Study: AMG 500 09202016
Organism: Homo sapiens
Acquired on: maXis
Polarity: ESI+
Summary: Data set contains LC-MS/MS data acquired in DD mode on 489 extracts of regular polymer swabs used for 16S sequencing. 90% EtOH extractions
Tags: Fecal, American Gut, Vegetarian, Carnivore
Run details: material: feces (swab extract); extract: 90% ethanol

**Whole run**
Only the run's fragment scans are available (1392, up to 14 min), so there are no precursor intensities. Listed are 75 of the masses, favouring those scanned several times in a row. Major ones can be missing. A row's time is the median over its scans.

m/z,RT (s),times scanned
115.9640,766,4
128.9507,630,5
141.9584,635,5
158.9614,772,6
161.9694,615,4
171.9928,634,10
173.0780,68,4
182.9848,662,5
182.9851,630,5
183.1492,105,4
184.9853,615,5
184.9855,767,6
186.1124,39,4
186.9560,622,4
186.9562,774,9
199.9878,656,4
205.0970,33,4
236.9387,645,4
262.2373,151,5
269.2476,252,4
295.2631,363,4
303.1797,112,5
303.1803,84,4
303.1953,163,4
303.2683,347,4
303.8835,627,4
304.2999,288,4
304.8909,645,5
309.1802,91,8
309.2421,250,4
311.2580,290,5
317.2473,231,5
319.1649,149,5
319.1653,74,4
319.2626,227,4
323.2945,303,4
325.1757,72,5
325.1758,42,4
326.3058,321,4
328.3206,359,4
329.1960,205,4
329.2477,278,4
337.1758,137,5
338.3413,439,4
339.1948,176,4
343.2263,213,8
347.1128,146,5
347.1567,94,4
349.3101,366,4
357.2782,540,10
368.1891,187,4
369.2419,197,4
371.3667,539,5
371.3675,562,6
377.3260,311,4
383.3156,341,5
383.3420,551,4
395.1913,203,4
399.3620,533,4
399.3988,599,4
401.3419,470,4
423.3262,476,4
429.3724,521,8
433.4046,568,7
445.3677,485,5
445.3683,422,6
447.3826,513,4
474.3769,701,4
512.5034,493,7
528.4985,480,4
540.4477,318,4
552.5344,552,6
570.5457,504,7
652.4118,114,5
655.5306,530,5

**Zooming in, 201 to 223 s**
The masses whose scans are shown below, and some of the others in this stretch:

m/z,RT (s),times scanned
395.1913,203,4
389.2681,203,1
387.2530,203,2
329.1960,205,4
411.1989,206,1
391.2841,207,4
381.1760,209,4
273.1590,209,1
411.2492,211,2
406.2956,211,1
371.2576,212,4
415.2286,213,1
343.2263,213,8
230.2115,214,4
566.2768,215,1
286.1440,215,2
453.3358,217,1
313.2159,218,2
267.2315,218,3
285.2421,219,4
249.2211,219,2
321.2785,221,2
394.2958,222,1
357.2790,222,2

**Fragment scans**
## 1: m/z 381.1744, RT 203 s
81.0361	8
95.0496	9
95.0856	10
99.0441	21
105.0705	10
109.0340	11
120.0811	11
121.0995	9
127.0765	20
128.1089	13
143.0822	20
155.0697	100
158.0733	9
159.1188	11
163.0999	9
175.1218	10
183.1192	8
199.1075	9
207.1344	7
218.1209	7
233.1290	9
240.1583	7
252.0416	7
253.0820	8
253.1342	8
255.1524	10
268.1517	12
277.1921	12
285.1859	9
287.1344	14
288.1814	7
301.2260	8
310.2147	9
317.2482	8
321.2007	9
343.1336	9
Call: By mass alone: 120.0811 C8H10N+, 99.0441 C5H7O2+, 95.0856 C7H11+, 95.0496 C6H7O+.

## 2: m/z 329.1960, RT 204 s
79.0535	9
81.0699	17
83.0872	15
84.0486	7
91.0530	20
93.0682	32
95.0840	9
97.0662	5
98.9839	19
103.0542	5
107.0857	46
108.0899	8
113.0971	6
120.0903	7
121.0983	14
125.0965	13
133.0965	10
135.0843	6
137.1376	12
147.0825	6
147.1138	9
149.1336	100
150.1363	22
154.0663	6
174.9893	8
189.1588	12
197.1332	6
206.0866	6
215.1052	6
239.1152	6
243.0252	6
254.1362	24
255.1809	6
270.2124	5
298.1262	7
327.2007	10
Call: Ion formula C17H29O6+; adduct and structure open. This scan alone may not settle the call.

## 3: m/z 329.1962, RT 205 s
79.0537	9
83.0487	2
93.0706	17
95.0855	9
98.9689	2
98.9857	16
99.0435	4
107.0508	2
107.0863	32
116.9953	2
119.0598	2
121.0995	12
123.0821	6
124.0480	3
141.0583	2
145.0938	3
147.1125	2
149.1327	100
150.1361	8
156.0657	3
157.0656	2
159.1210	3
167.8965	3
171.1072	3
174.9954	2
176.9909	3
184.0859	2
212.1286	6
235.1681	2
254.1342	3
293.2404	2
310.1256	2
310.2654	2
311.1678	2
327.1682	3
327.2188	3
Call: Likely formula C17H28O6 ([M+H]+, ion C17H29O6+). This scan alone may not settle the call.
Peak formulas, by exact mass: 149.1327 = C11H17+; 107.0863 = C8H11+; 99.0435 = C5H7O2+; 95.0855 = C7H11+; 93.0706 = C7H9+; 79.0537 = C6H7+

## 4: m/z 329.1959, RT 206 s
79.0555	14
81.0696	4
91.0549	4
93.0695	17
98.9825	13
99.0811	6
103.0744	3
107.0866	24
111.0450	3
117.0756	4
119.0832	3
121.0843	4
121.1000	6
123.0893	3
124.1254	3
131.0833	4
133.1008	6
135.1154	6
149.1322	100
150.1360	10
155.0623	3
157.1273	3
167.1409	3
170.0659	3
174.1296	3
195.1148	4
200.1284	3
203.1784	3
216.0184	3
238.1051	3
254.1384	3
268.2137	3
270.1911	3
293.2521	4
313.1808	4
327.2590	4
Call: Likely formula C17H28O6 ([M+H]+, ion C17H29O6+). This scan alone may not settle the call.
Peak formulas, by exact mass: 149.1322 = C11H17+; 133.1008 = C10H13+; 121.1000 = C9H13+; 99.0811 = C6H11O+; 93.0695 = C7H9+; 91.0549 = C7H7+

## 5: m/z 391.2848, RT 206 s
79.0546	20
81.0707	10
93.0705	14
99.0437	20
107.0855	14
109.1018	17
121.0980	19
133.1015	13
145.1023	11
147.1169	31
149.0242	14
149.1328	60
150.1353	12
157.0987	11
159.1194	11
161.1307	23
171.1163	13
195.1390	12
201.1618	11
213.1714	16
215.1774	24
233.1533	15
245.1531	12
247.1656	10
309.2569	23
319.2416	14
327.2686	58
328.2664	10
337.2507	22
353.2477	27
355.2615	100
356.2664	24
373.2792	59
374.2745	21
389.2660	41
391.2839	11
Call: Likely formula C24H38O4 ([M+H]+, ion C24H39O4+).
Structure candidates for C24H38O4 [M+H]+, most likely first: 12-Ketolithocholic acid, CC(CCC(=O)O)C1CCC2C3CCC4CC(O)CCC4(C)C3CC(=O)C12C 0.20; 3beta-Hydroxy-11-oxo-5beta-cholan-24-oic Acid, CC(CCC(=O)O)C1CCC2C3CCC4CC(O)CCC4(C)C3C(=O)CC12C 0.06; 3a,7k-chenodeoxy-cholic-acid, CC(CCC(=O)O)C1CCC2C3C(=O)CC4CC(O)CCC4(C)C3CCC12C 0.06; 7beta-Hydroxy-12-oxo-5beta-cholan-24-oic Acid, CC(CCC(=O)O)C1CCC2C3C(O)CC4CCCCC4(C)C3CC(=O)C12C 0.03; other 0.65
Peak formulas, by exact mass: 391.2839 = precursor; 355.2615 = C24H35O2+ (loss of 2 H2O); 337.2507 = C24H33O+ (loss of 3 H2O); 327.2686 = C23H35O+ (loss of CH2O2 + H2O); 319.2416 = C24H31+; 309.2569 = C23H33+; 245.1531 = C16H21O2+; 233.1533 = C15H21O2+; 171.1163 = C13H15+; 149.1328 = C11H17+; 147.1169 = C11H15+; 133.1015 = C10H13+; 109.1018 = C8H13+; 107.0855 = C8H11+; 99.0437 = C5H7O2+; 93.0705 = C7H9+; 81.0707 = C6H9+; 79.0546 = C6H7+

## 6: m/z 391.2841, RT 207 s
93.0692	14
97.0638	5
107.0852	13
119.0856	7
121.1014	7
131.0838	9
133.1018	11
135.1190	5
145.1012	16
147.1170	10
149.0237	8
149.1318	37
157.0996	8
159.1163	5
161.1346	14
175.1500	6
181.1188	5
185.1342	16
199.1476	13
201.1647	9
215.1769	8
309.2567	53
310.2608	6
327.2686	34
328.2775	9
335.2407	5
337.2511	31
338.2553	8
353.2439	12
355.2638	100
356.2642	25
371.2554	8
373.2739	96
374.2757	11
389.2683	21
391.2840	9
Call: Tentatively 12-Ketolithocholic acid, CC(CCC(=O)O)C1CCC2C3CCC4CC(O)CCC4(C)C3CC(=O)C12C (C24H38O4, [M+H]+). Likely class: Steroids and steroid derivatives.
Structure candidates for C24H38O4 [M+H]+, most likely first: 12-Ketolithocholic acid, CC(CCC(=O)O)C1CCC2C3CCC4CC(O)CCC4(C)C3CC(=O)C12C 0.57; CC(CCC(=O)O)C1CCC2C3CCC4CCCCC4(C)C3C(=O)C(O)C12C 0.07; 3beta-Hydroxy-11-oxo-5beta-cholan-24-oic Acid, CC(CCC(=O)O)C1CCC2C3CCC4CC(O)CCC4(C)C3C(=O)CC12C 0.04; 3a,7k-chenodeoxy-cholic-acid, CC(CCC(=O)O)C1CCC2C3C(=O)CC4CC(O)CCC4(C)C3CCC12C 0.04; 7beta-Hydroxy-12-oxo-5beta-cholan-24-oic Acid, CC(CCC(=O)O)C1CCC2C3C(O)CC4CCCCC4(C)C3CC(=O)C12C 0.04; other 0.24
Peak formulas, by exact mass: 391.2840 = precursor; 373.2739 = C24H37O3+ (loss of H2O); 355.2638 = C24H35O2+ (loss of 2 H2O); 337.2511 = C24H33O+ (loss of 3 H2O); 327.2686 = C23H35O+ (loss of CH2O2 + H2O); 309.2567 = C23H33+; 199.1476 = C15H19+; 159.1163 = C12H15+; 149.1318 = C11H17+; 149.0237 = C8H5O3+; 147.1170 = C11H15+; 145.1012 = C11H13+; 133.1018 = C10H13+; 121.1014 = C9H13+; 119.0856 = C9H11+; 107.0852 = C8H11+; 97.0638 = C6H9O+; 93.0692 = C7H9+

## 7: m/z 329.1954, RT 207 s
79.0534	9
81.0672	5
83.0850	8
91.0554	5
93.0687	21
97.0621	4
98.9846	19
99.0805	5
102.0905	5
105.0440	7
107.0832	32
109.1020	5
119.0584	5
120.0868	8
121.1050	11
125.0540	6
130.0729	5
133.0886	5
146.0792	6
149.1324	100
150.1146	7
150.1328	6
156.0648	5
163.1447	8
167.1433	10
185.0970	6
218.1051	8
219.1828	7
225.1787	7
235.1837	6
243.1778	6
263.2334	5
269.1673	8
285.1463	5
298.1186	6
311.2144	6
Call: Ion formula C17H29O6+; adduct and structure open.
Peak formulas, by exact mass: 167.1433 = C11H19O+; 149.1324 = C11H17+; 109.1020 = C8H13+; 99.0805 = C6H11O+; 83.0850 = C6H11+; 79.0534 = C6H7+

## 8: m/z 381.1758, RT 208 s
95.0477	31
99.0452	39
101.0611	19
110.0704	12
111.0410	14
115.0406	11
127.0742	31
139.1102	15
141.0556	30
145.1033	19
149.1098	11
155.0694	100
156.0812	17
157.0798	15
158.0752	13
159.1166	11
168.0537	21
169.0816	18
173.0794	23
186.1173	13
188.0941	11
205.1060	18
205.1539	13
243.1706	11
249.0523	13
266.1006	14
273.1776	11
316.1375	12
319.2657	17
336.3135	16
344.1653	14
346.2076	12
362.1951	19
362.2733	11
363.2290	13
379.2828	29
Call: By mass alone: 159.1166 C12H15+, 156.0812 C11H10N+.

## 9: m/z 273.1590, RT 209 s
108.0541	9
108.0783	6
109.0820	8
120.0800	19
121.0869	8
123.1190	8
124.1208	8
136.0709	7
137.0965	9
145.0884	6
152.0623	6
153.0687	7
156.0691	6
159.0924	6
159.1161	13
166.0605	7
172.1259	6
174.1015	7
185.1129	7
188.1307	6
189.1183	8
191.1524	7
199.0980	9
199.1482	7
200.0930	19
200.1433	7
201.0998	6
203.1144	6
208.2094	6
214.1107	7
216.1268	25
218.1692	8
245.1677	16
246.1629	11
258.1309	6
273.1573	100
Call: By mass alone: 159.1161 C12H15+, 137.0965 C9H13O+, 120.0800 C8H10N+. Often a marker: 120.0800 (phenylalanine immonium); isomers are possible.

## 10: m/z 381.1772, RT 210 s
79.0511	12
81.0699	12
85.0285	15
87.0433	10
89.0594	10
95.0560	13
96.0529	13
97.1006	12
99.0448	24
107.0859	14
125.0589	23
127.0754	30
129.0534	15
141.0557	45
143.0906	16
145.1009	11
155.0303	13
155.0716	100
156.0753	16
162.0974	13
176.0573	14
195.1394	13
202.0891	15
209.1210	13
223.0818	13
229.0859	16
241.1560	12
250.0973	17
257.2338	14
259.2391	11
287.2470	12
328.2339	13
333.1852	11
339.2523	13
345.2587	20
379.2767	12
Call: By mass alone: 145.1009 C11H13+, 127.0754 C7H11O2+, 107.0859 C8H11+, 97.1006 C7H13+, 89.0594 C4H9O2+, 87.0433 C4H7O2+, 85.0285 C4H5O2+, 81.0699 C6H9+.

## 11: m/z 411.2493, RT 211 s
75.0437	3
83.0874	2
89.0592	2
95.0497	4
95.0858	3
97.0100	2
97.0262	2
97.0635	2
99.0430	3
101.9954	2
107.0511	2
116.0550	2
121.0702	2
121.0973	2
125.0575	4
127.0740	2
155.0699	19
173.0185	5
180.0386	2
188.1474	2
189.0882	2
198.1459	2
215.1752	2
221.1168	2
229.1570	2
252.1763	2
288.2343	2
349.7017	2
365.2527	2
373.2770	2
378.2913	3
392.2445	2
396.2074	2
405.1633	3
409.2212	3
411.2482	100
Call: Best ion formula, uncertain: C24H36NaO4+. This scan alone may not settle the call.
Peak formulas, by exact mass: 411.2482 = precursor; 221.1168 = C13H17O3+; 189.0882 = C10H14NaO2+; 155.0699 = C8H11O3+; 125.0575 = C5H10NaO2+; 99.0430 = C5H7O2+; 97.0262 = C3H6NaO2+; 95.0858 = C7H11+; 95.0497 = C6H7O+; 75.0437 = C3H7O2+

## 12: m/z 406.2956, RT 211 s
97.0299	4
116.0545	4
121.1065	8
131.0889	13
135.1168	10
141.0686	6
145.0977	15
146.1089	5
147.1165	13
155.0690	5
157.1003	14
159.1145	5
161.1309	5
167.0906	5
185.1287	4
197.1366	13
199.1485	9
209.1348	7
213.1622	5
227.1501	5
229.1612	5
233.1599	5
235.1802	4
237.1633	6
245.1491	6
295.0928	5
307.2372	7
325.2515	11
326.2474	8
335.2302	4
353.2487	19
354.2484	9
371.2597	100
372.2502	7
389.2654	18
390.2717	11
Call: Likely formula C24H36O4 ([M+NH4]+, ion C24H40NO4+).

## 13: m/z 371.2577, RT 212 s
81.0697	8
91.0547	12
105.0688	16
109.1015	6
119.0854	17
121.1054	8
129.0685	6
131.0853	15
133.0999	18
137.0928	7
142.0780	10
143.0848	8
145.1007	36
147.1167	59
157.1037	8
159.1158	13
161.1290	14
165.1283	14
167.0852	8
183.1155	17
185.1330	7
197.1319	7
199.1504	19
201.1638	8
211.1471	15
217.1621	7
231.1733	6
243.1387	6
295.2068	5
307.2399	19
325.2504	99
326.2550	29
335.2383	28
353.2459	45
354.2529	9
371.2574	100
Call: Elutes with scan 12, and together they fit one molecule, C24H36O4, as [M+NH4]+ there and [M+H-H2O]+ here. So this ion is probably C24H35O3+.

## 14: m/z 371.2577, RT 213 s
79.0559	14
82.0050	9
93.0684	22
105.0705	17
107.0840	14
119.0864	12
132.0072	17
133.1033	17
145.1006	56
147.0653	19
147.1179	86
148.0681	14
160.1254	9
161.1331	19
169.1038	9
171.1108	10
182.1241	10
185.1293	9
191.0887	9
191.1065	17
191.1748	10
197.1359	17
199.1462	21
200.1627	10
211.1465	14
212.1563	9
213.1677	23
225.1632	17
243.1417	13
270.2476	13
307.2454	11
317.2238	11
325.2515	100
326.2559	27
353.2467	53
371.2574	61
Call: Comes out with scan 12, and together they fit one molecule, C24H36O4, as [M+NH4]+ there and [M+H-H2O]+ here. So this ion is probably C24H35O3+.

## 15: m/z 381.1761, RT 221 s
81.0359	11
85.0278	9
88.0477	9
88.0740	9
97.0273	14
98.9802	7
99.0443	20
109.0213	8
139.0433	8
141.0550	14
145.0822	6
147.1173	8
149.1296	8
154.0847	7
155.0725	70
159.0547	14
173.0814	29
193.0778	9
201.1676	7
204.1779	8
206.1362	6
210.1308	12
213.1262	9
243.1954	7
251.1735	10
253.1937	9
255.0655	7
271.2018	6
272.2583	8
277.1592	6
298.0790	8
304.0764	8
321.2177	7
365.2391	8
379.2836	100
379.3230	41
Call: By mass alone: 141.0550 C7H9O3+, 99.0443 C5H7O2+, 85.0278 C4H5O2+.

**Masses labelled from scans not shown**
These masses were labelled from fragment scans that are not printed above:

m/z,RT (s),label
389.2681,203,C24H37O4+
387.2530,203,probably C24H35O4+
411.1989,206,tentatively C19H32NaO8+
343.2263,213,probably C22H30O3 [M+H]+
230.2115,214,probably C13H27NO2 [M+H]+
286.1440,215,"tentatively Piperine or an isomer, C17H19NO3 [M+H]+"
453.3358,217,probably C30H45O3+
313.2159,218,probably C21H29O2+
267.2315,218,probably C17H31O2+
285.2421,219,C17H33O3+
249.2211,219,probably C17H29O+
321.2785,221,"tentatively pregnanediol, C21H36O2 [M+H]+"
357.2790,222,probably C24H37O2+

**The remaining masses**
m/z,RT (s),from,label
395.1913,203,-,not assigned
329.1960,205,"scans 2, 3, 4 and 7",probably C17H28O6 [M+H]+
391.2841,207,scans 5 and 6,"tentatively 12-Ketolithocholic acid, C24H38O4 [M+H]+"
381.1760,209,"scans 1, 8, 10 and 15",not assigned
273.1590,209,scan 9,not assigned
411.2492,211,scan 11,tentatively C24H36NaO4+
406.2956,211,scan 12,probably C24H36O4 [M+NH4]+
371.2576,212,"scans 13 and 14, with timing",probably [M+H-H2O]+ of the molecule that gives 406.2956 (C24H36O4)
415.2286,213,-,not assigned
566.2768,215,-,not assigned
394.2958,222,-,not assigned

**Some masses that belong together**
- At 211 s, 2 masses probably come from one molecule, C24H36O4: 406.2956 [M+NH4]+ and 371.2576 [M+H-H2O]+.